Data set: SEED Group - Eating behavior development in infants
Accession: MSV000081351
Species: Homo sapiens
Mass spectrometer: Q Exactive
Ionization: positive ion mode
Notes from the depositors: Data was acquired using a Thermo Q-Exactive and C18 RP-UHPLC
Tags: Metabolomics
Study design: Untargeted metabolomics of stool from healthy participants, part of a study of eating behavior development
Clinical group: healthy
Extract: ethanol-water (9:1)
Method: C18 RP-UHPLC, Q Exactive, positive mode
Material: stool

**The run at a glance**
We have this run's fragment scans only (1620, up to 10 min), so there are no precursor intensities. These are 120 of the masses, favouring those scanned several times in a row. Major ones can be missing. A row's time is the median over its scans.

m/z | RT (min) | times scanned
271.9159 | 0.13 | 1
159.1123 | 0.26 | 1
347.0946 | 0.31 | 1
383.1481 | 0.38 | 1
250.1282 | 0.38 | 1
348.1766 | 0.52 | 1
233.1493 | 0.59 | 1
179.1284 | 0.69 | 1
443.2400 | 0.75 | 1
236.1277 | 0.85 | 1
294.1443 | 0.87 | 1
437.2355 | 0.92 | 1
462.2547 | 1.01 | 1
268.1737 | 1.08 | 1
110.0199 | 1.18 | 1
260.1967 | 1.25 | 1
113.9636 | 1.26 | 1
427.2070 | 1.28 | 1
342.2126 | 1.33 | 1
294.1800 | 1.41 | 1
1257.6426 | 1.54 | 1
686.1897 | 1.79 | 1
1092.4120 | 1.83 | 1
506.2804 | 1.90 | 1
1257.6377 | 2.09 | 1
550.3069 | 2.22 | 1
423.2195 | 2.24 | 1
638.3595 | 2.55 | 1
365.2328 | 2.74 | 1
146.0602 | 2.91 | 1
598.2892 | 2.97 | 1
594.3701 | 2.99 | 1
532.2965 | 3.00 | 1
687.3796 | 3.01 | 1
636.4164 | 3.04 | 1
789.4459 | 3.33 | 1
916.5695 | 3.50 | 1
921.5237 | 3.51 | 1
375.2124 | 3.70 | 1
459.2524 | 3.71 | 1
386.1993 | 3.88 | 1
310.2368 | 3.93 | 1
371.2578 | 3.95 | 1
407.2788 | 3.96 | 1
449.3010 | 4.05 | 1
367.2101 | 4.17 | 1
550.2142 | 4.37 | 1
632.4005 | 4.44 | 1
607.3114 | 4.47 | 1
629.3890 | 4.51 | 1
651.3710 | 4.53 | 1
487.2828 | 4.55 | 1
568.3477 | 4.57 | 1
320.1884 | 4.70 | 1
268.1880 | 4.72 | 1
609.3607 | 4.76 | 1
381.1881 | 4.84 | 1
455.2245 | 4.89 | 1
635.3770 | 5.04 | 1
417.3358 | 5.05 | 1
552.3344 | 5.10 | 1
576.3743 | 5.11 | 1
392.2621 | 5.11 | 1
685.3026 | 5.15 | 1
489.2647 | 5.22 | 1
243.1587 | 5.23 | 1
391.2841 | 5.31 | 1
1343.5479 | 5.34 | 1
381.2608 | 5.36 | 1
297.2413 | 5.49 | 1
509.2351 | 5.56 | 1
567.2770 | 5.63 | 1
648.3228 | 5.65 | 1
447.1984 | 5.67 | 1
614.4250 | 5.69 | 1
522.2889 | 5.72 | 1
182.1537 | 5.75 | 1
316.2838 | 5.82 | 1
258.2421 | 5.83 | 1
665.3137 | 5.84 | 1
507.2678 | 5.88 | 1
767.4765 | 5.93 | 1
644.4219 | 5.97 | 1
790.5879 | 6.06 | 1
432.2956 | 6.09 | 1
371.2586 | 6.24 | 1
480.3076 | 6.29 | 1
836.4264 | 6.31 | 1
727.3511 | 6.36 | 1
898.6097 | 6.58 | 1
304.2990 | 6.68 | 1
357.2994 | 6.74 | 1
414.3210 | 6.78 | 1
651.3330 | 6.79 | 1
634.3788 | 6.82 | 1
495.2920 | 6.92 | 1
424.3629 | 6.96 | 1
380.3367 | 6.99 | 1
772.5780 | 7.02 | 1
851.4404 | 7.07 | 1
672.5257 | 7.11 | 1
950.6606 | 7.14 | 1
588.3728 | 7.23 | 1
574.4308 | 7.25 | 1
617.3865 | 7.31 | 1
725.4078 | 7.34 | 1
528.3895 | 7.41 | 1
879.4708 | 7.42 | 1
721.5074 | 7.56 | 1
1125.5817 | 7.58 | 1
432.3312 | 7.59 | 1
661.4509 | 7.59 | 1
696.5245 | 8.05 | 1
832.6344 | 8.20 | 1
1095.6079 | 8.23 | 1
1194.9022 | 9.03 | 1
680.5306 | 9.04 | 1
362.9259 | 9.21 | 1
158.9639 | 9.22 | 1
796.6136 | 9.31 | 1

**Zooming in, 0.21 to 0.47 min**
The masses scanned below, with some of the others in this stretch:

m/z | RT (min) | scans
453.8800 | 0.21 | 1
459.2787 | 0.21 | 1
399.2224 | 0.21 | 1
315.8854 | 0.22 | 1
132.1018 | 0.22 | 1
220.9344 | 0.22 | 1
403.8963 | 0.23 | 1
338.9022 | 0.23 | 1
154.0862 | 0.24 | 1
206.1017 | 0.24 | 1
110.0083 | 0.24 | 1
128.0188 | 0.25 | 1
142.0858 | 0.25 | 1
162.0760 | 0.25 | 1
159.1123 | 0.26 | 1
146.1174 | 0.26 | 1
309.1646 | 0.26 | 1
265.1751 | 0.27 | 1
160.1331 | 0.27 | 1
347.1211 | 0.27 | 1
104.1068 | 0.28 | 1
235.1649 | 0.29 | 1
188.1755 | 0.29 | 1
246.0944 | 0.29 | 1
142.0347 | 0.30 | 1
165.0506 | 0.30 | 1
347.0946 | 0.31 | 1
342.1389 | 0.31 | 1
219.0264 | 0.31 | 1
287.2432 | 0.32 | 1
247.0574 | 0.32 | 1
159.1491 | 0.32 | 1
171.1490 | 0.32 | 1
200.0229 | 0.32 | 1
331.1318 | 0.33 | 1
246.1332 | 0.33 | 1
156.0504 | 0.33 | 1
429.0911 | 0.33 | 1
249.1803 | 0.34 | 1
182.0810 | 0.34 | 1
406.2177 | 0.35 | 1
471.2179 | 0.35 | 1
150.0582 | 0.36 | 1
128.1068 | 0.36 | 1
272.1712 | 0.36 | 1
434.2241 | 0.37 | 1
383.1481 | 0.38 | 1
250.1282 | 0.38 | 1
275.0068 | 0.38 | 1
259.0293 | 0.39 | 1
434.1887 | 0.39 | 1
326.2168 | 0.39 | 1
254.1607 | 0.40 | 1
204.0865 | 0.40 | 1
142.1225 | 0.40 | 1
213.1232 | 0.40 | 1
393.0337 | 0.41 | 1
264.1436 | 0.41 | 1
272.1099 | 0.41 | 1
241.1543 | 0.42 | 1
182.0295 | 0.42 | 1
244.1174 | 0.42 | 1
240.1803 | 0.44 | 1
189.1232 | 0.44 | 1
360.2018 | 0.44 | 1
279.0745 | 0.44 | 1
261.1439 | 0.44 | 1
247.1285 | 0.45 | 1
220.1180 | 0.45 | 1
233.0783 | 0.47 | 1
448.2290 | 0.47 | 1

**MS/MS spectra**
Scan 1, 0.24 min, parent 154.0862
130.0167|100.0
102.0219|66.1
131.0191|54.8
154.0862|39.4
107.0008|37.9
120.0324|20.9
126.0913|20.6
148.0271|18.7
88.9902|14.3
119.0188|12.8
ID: Best ion formula, uncertain: C8H12NO2+. This scan alone may not settle the call. Much of the strong signal is not assigned to this ion.

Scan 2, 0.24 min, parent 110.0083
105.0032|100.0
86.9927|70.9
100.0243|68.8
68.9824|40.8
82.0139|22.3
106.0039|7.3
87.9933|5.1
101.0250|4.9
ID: Probably not a sample metabolite as such: magnesium adduct ion, MgC3H4NO2+. Estimated probability 0.96.

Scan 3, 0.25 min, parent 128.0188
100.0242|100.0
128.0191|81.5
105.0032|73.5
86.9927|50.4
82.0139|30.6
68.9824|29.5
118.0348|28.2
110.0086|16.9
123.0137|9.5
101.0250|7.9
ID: Probably not a sample metabolite as such: magnesium adduct ion, MgC3H6NO3+. Estimated probability 0.73.

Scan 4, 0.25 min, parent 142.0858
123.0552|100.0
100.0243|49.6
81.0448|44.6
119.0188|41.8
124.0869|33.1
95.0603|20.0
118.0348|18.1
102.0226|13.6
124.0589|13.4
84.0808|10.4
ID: Best ion formula, uncertain: C7H12NO2+. Much of the strong signal is not assigned to this ion.

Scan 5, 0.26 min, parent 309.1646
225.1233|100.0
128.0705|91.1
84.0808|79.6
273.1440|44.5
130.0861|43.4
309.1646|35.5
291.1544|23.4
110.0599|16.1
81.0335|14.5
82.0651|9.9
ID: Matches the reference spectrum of fructosyl-lysine. Formula C12H24N2O7, ion [M+H]+, structure O=C(O)C(N)CCCCNCC(=O)C(O)C(O)C(O)CO.
Annotated peaks:
- 81.0335 C5H5O+
- 82.0651 C5H8N+
- 84.0808 C5H10N+
- 110.0599 C6H8NO+
- 128.0705 C6H10NO2+
- 130.0861 C6H12NO2+
- 225.1233 C11H17N2O3+
- 273.1440 C12H21N2O5+
- 291.1544 C12H23N2O6+
- 309.1646 precursor

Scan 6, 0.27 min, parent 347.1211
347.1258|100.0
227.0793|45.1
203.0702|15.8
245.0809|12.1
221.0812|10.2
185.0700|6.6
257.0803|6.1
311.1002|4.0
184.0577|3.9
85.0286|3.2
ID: Comes out with scan 5, and together they fit one molecule, C12H24N2O7, as [M+H]+ there and [M+K]+ here. Going by this scan only: Losses from the precursor: C6H10O5 to 185.0700. By mass alone: 85.0286 C4H5O2+. Candidate ion formulas, none certain: C15H20N2NaO6+, score 0.21. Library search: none.

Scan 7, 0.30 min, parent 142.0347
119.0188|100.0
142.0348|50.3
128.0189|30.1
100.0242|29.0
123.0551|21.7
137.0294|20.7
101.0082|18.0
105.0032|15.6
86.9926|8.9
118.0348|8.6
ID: Losses from the precursor: C2H2O to 100.0242. No confident formula. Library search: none.

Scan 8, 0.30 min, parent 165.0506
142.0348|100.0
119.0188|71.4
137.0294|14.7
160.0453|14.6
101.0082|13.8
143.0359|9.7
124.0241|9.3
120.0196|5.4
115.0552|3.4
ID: Probably not a sample metabolite as such: magnesium adduct ion, MgC6H9N2O2+. Estimated probability 0.94.

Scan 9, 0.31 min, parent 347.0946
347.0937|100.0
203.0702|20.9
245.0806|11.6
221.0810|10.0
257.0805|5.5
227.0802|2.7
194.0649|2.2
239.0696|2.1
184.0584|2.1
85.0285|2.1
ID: By mass alone: 85.0285 C4H5O2+. No confident formula. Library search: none.

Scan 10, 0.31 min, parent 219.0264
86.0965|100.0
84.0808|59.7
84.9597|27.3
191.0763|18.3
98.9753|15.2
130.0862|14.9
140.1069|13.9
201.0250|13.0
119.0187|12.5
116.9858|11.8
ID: No confident formula. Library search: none.

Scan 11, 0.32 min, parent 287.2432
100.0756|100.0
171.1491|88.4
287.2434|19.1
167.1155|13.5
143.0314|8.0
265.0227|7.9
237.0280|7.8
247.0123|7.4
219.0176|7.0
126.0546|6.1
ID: Likely N1,N12-Diacetylspermine, CC(=O)NCCCNCCCCNCCCNC(C)=O (C14H30N4O2, [M+H]+). Estimated probability 0.70. Likely class: Carboximidic acids and derivatives.
Candidates for C14H30N4O2 [M+H]+, with the chance of each:
- N1,N12-Diacetylspermine, CC(=O)NCCCNCCCCNCCCNC(C)=O, p=0.70
- none of these, p=0.30
Annotated peaks:
- 100.0756 C5H10NO+
- 126.0546 C6H8NO2+
- 171.1491 C9H19N2O+
- 287.2434 precursor

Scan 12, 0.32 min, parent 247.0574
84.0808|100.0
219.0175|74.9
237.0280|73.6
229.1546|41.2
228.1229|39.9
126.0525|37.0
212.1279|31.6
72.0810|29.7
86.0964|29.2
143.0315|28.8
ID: By mass alone: 86.0964 C5H12N+, 84.0808 C5H10N+, 72.0810 C4H10N+. Often a marker: 86.0964 (leucine or isoleucine immonium), 84.0808 (lysine or pipecolate immonium); isomers are possible. No confident formula. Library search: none.

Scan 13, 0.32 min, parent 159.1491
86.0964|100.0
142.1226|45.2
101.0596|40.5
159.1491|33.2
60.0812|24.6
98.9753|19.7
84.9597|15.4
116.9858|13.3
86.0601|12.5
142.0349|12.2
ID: [M+H]+ of C8H18N2O; best candidate, uncertain: C3:0 Cadaverine, CCC(=O)NCCCCCN. Estimated probability 0.61.
Candidates for C8H18N2O [M+H]+, with the chance of each:
- C3:0 Cadaverine, CCC(=O)NCCCCCN, p=0.61
- none of these, p=0.39
Annotated peaks:
- 60.0812 C3H10N+
- 86.0601 C4H8NO+
- 86.0964 C5H12N+
- 142.1226 C8H16NO+
- 159.1491 precursor

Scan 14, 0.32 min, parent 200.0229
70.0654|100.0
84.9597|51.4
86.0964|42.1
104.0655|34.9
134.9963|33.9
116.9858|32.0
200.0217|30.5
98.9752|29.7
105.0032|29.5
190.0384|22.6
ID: Probably not a sample metabolite as such: calcium adduct ion, CaC6H10NO4+. This scan alone may not settle the call. Estimated probability 0.92.

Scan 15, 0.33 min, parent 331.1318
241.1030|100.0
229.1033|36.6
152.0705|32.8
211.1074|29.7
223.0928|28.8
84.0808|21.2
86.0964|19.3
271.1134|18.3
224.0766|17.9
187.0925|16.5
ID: By mass alone: 86.0964 C5H12N+, 84.0808 C5H10N+. Often a marker: 86.0964 (leucine or isoleucine immonium), 84.0808 (lysine or pipecolate immonium); isomers are possible. No confident formula. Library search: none.

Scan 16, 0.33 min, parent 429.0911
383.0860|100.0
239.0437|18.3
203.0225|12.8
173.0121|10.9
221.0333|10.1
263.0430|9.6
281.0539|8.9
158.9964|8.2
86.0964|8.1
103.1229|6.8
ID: Losses from the precursor: CH2O2 to 383.0860. By mass alone: 103.1229 C5H15N2+, 86.0964 C5H12N+. No confident formula. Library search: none.

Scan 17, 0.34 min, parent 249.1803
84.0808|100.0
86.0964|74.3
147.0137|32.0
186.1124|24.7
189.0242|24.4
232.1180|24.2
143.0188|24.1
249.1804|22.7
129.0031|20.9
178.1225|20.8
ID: C11H25N2O4+; most likely C11H24N2O4 as [M+H]+. No structure assigned. Estimated probability 0.89.
Annotated peaks:
- 84.0808 C5H10N+
- 86.0964 C5H12N+
- 178.1225 C11H16NO+
- 186.1124 C9H16NO3+
- 249.1804 precursor

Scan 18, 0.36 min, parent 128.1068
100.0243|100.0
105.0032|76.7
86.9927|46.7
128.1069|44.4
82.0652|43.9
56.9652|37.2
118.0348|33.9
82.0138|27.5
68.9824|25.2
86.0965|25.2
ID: Best ion formula, uncertain: C7H14NO+. Much of the strong signal is not assigned to this ion.

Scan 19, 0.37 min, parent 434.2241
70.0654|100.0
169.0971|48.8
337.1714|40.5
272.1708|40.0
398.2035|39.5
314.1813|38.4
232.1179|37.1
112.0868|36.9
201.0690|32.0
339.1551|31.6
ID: Losses from the precursor: 2 H2O to 398.2035, C6H10O5 to 272.1708. By mass alone: 70.0654 C4H8N+. Often a marker: 70.0654 (proline immonium); isomers are possible. No confident formula. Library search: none.

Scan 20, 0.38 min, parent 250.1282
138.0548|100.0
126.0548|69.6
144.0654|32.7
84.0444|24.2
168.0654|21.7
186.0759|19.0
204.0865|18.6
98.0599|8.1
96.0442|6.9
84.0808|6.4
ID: [M+H]+ of C10H19NO6; best candidate, uncertain: CCOC1OC(CO)C(O)C(O)C1NC(C)=O. Estimated probability 0.64. Likely class: Organooxygen compounds.
Candidates for C10H19NO6 [M+H]+, with the chance of each:
- CCOC1OC(CO)C(O)C(O)C1NC(C)=O, p=0.64
- none of these, p=0.36
Annotated peaks:
- 84.0444 C4H6NO+
- 84.0808 C5H10N+
- 96.0442 C5H6NO+
- 98.0599 C5H8NO+
- 126.0548 C6H8NO2+
- 138.0548 C7H8NO2+
- 144.0654 C6H10NO3+
- 168.0654 C8H10NO3+
- 186.0759 C8H12NO4+
- 204.0865 C8H14NO5+

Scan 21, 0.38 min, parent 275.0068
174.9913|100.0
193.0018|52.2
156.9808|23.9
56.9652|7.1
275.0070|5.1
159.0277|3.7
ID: Reads as metal adduct ion. Estimated probability 0.89.

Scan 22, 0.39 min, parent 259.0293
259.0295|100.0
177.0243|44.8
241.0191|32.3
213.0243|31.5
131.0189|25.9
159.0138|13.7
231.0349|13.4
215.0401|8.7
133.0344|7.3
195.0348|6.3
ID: Losses from the precursor: H2O to 241.0191, CO to 231.0349, CO2 to 215.0401, CH2O2 to 213.0243. Candidate ion formulas, none certain: C10H12ClN2O2S+, score 0.89. The first would be C10H11ClN2O2S as [M+H]+. Under C10H12ClN2O2S+: fragments: 241.0191 C10H10ClN2OS+, 231.0349 C9H12ClN2OS+, 215.0401 C9H12ClN2S+, 213.0243 C9H10ClN2S+, 177.0243 C6H10ClN2S+. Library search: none.

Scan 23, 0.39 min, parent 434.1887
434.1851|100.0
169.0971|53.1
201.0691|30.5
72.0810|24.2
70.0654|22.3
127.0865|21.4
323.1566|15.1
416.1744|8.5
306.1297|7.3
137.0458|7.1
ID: By mass alone: 72.0810 C4H10N+, 70.0654 C4H8N+. Often a marker: 70.0654 (proline immonium); isomers are possible. No confident formula. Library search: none.

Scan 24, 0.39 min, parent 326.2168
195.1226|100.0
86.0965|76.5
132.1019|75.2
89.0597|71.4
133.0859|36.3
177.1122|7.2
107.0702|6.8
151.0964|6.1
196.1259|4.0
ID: Best ion formula, uncertain: C14H32NO7+. Another ion of the same compound would help confirm this. Estimated probability 0.64.
Annotated peaks:
- 86.0965 C5H12N+
- 89.0597 C4H9O2+
- 107.0702 C4H11O3+
- 132.1019 C6H14NO2+
- 151.0964 C6H15O4+
- 177.1122 C8H17O4+
- 195.1226 C8H19O5+

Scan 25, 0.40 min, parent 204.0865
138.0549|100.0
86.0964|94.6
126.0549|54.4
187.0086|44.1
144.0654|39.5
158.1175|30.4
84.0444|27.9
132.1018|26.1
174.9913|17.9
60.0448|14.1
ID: [M+H-H2O]+ of C8H15NO6; a weak lead is N-acetylglucosamine, CC(=O)NC1C(O)OC(CO)C(O)C1O or something close to it. Estimated probability 0.57.
Candidates for C8H15NO6 [M+H-H2O]+, with the chance of each:
- N-acetylglucosamine, CC(=O)NC1C(O)OC(CO)C(O)C1O, p=0.16
- N-Acetyl-D-Mannosamine, CC(=O)NC(C=O)C(O)C(O)C(O)CO, p=0.05
- CC(=O)NC1C(O)C(O)OC(CO)C1O, p=0.04
- none of these, p=0.75
Annotated peaks:
- 60.0448 C2H6NO+
- 84.0444 C4H6NO+
- 86.0964 C5H12N+
- 126.0549 C6H8NO2+
- 132.1018 C6H14NO2+
- 138.0549 C7H8NO2+
- 144.0654 C6H10NO3+

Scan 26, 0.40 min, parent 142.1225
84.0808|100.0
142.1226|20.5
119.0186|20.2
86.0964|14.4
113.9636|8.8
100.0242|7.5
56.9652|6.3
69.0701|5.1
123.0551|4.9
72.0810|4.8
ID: Comes out with scan 13, and together they fit one molecule, C8H18N2O, as [M+H]+ there and [M+H-NH3]+ here. That would make the ion C8H16NO+.
Annotated peaks:
- 69.0701 C5H9+
- 72.0810 C4H10N+
- 84.0808 C5H10N+
- 86.0964 C5H12N+
- 142.1226 precursor

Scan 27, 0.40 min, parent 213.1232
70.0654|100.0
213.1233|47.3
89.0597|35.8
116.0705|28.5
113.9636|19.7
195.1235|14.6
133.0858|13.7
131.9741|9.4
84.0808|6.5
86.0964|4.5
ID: [M+H]+ of C10H16N2O3; a weak lead is Pro-Pro, O=C(O)C1CCCN1C(=O)C1CCCN1 or something close to it. Estimated probability 0.50. Likely class: Carboxylic acids and derivatives.
Annotated peaks:
- 70.0654 C4H8N+
- 84.0808 C5H10N+
- 86.0964 C5H12N+
- 89.0597 C4H9O2+
- 116.0705 C5H10NO2+
- 213.1233 precursor

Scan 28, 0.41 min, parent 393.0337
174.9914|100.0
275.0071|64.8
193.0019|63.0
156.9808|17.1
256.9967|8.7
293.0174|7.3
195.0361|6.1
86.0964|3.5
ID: Candidate ion formulas, none certain: C11H13N4O10S+, score 0.33. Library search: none.

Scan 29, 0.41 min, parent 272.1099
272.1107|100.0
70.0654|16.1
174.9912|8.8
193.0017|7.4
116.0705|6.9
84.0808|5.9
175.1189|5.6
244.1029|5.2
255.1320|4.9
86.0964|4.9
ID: Appears at about the same time as scan 20, and together they fit one molecule, C10H19NO6, as [M+H]+ there and [M+Na]+ here. So this ion is probably C10H19NNaO6+.

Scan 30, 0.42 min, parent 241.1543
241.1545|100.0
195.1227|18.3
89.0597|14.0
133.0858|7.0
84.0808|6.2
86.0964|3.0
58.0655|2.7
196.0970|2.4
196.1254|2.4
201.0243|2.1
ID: Best ion formula, uncertain: C12H21N2O3+. Estimated probability 0.60.
Annotated peaks:
- 58.0655 C3H8N+
- 84.0808 C5H10N+
- 86.0964 C5H12N+
- 196.0970 C10H14NO3+
- 241.1545 precursor

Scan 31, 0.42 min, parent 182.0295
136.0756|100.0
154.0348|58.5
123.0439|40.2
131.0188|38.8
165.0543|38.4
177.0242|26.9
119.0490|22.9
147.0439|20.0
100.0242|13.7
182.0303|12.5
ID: Losses from the precursor: CO to 154.0348. No confident formula. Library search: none.

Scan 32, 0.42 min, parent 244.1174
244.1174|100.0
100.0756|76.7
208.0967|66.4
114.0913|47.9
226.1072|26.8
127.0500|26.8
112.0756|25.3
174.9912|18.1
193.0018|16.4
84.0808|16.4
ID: Best ion formula, uncertain: C11H18NO5+. Estimated probability 0.63.
Annotated peaks:
- 84.0808 C5H10N+
- 100.0756 C5H10NO+
- 112.0756 C6H10NO+
- 114.0913 C6H12NO+
- 208.0967 C11H14NO3+
- 226.1072 C11H16NO4+
- 244.1174 precursor

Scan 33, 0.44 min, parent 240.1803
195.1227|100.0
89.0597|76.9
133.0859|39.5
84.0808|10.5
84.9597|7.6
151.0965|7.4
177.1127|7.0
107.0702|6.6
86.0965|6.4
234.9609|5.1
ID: Likely 3,6,9,12-Tetraoxatetradecan-1-ol, CCOCCOCCOCCOCCO (C10H22O5, [M+NH4]+). Estimated probability 0.71.
Candidates for C10H22O5 [M+NH4]+, with the chance of each:
- 3,6,9,12-Tetraoxatetradecan-1-ol, CCOCCOCCOCCOCCO, p=0.71
- none of these, p=0.29
Annotated peaks:
- 89.0597 C4H9O2+
- 107.0702 C4H11O3+
- 151.0965 C6H15O4+
- 177.1127 C8H17O4+
- 195.1227 C8H19O5+

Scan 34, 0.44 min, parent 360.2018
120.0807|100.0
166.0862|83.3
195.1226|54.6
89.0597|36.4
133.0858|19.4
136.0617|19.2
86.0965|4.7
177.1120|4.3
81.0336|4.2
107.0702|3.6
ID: By mass alone: 120.0807 C8H10N+, 89.0597 C4H9O2+. Often a marker: 120.0807 (phenylalanine immonium), 89.0597 (polyethylene glycol unit); isomers are possible. Candidate ion formulas, none certain: C17H30NO7+, score 0.44. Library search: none.

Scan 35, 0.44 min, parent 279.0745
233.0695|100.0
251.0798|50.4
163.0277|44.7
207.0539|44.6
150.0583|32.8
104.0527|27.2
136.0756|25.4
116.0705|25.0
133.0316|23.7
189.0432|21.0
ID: Losses from the precursor: CO to 251.0798, CH2O2 to 233.0695. By mass alone: 116.0705 C5H10NO2+. No confident formula. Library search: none.

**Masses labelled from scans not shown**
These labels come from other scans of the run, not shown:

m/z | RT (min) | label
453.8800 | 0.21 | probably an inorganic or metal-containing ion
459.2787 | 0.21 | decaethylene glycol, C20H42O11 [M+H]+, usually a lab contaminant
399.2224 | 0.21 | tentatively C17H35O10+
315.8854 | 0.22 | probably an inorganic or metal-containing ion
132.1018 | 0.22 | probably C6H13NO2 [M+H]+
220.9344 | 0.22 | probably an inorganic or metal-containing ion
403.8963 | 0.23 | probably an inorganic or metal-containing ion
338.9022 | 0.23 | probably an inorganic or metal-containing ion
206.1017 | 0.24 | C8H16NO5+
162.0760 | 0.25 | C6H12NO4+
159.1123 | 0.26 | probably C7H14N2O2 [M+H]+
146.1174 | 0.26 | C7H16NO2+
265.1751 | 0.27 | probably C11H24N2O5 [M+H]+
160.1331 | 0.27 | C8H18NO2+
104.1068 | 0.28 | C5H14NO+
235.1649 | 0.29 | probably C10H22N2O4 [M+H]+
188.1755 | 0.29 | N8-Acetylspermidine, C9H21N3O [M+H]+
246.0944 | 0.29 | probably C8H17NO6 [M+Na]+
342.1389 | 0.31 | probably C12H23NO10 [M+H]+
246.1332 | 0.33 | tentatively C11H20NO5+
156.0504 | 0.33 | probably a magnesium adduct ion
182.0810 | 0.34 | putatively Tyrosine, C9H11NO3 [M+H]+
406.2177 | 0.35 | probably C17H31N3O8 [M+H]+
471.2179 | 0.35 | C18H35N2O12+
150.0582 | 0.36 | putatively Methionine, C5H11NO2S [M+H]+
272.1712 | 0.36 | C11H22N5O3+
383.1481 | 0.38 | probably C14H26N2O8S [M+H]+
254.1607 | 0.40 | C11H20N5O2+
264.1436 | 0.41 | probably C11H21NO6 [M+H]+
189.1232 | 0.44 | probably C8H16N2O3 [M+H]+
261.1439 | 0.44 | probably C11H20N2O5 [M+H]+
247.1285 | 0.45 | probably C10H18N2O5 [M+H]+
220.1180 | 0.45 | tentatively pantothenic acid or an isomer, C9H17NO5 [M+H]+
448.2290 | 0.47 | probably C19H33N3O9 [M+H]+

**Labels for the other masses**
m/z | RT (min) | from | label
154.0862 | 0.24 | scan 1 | tentatively C8H12NO2+ (the spectrum may be mixed)
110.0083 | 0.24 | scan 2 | probably a magnesium adduct ion
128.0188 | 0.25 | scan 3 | probably a magnesium adduct ion
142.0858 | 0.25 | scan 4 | tentatively C7H12NO2+ (the spectrum may be mixed)
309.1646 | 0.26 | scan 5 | putatively fructosyl-lysine, C12H24N2O7 [M+H]+
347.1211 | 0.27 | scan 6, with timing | probably [M+K]+ of the molecule that gives 309.1646 (putatively fructosyl-lysine)
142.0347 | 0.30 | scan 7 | not assigned
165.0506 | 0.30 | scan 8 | probably a magnesium adduct ion
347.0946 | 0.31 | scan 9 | not assigned
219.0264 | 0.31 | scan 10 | not assigned
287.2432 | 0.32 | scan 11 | likely N1,N12-Diacetylspermine, C14H30N4O2 [M+H]+
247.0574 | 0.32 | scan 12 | not assigned
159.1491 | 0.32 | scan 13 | tentatively C3:0 Cadaverine, C8H18N2O [M+H]+
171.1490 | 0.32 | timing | probably [M+H-NH3]+ of the molecule that gives 188.1755 (N8-Acetylspermidine)
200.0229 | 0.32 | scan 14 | probably a calcium adduct ion
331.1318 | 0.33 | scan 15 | not assigned
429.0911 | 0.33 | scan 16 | not assigned
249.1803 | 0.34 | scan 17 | probably C11H24N2O4 [M+H]+
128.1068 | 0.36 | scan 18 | tentatively C7H14NO+ (the spectrum may be mixed)
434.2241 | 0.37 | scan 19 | not assigned
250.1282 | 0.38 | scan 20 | tentatively CCOC1OC(CO)C(O)C(O)C1NC(C)=O, C10H19NO6 [M+H]+
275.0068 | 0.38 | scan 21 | probably a metal adduct ion
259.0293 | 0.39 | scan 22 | not assigned
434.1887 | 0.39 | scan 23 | not assigned
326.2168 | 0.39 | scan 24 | tentatively C14H32NO7+
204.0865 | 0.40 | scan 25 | tentatively N-acetylglucosamine or an isomer, C8H15NO6 [M+H-H2O]+
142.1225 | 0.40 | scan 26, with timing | probably [M+H-NH3]+ of the molecule that gives 159.1491 (tentatively C3:0 Cadaverine)
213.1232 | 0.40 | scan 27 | tentatively Pro-Pro or an isomer, C10H16N2O3 [M+H]+
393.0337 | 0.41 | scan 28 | not assigned
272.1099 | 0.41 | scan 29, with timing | probably [M+Na]+ of the molecule that gives 250.1282 (tentatively CCOC1OC(CO)C(O)C(O)C1NC(C)=O)
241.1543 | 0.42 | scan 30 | tentatively C12H21N2O3+
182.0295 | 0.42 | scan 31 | not assigned
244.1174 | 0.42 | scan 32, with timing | probably [M+H-NH3]+ of the molecule that gives 261.1439 (C11H20N2O5)
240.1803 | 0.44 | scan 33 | likely 3,6,9,12-Tetraoxatetradecan-1-ol, C10H22O5 [M+NH4]+, usually a lab contaminant
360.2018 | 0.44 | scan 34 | not assigned
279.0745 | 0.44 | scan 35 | not assigned
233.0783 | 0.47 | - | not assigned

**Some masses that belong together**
- At 0.26 min, 2 masses probably come from one molecule, putatively fructosyl-lysine (C12H24N2O7): 309.1646 [M+H]+ and 347.1211 [M+K]+.
- At 0.29 min, 2 masses probably come from one molecule, N8-Acetylspermidine (C9H21N3O): 188.1755 [M+H]+ and 171.1490 [M+H-NH3]+.
- At 0.32 min, 2 masses probably come from one molecule, tentatively C3:0 Cadaverine (C8H18N2O): 159.1491 [M+H]+ and 142.1225 [M+H-NH3]+.
- At 0.38 min, 2 masses probably come from one molecule, tentatively CCOC1OC(CO)C(O)C(O)C1NC(C)=O (C10H19NO6): 250.1282 [M+H]+ and 272.1099 [M+Na]+.
- At 0.44 min, 2 masses probably come from one molecule, C11H20N2O5: 261.1439 [M+H]+ and 244.1174 [M+H-NH3]+.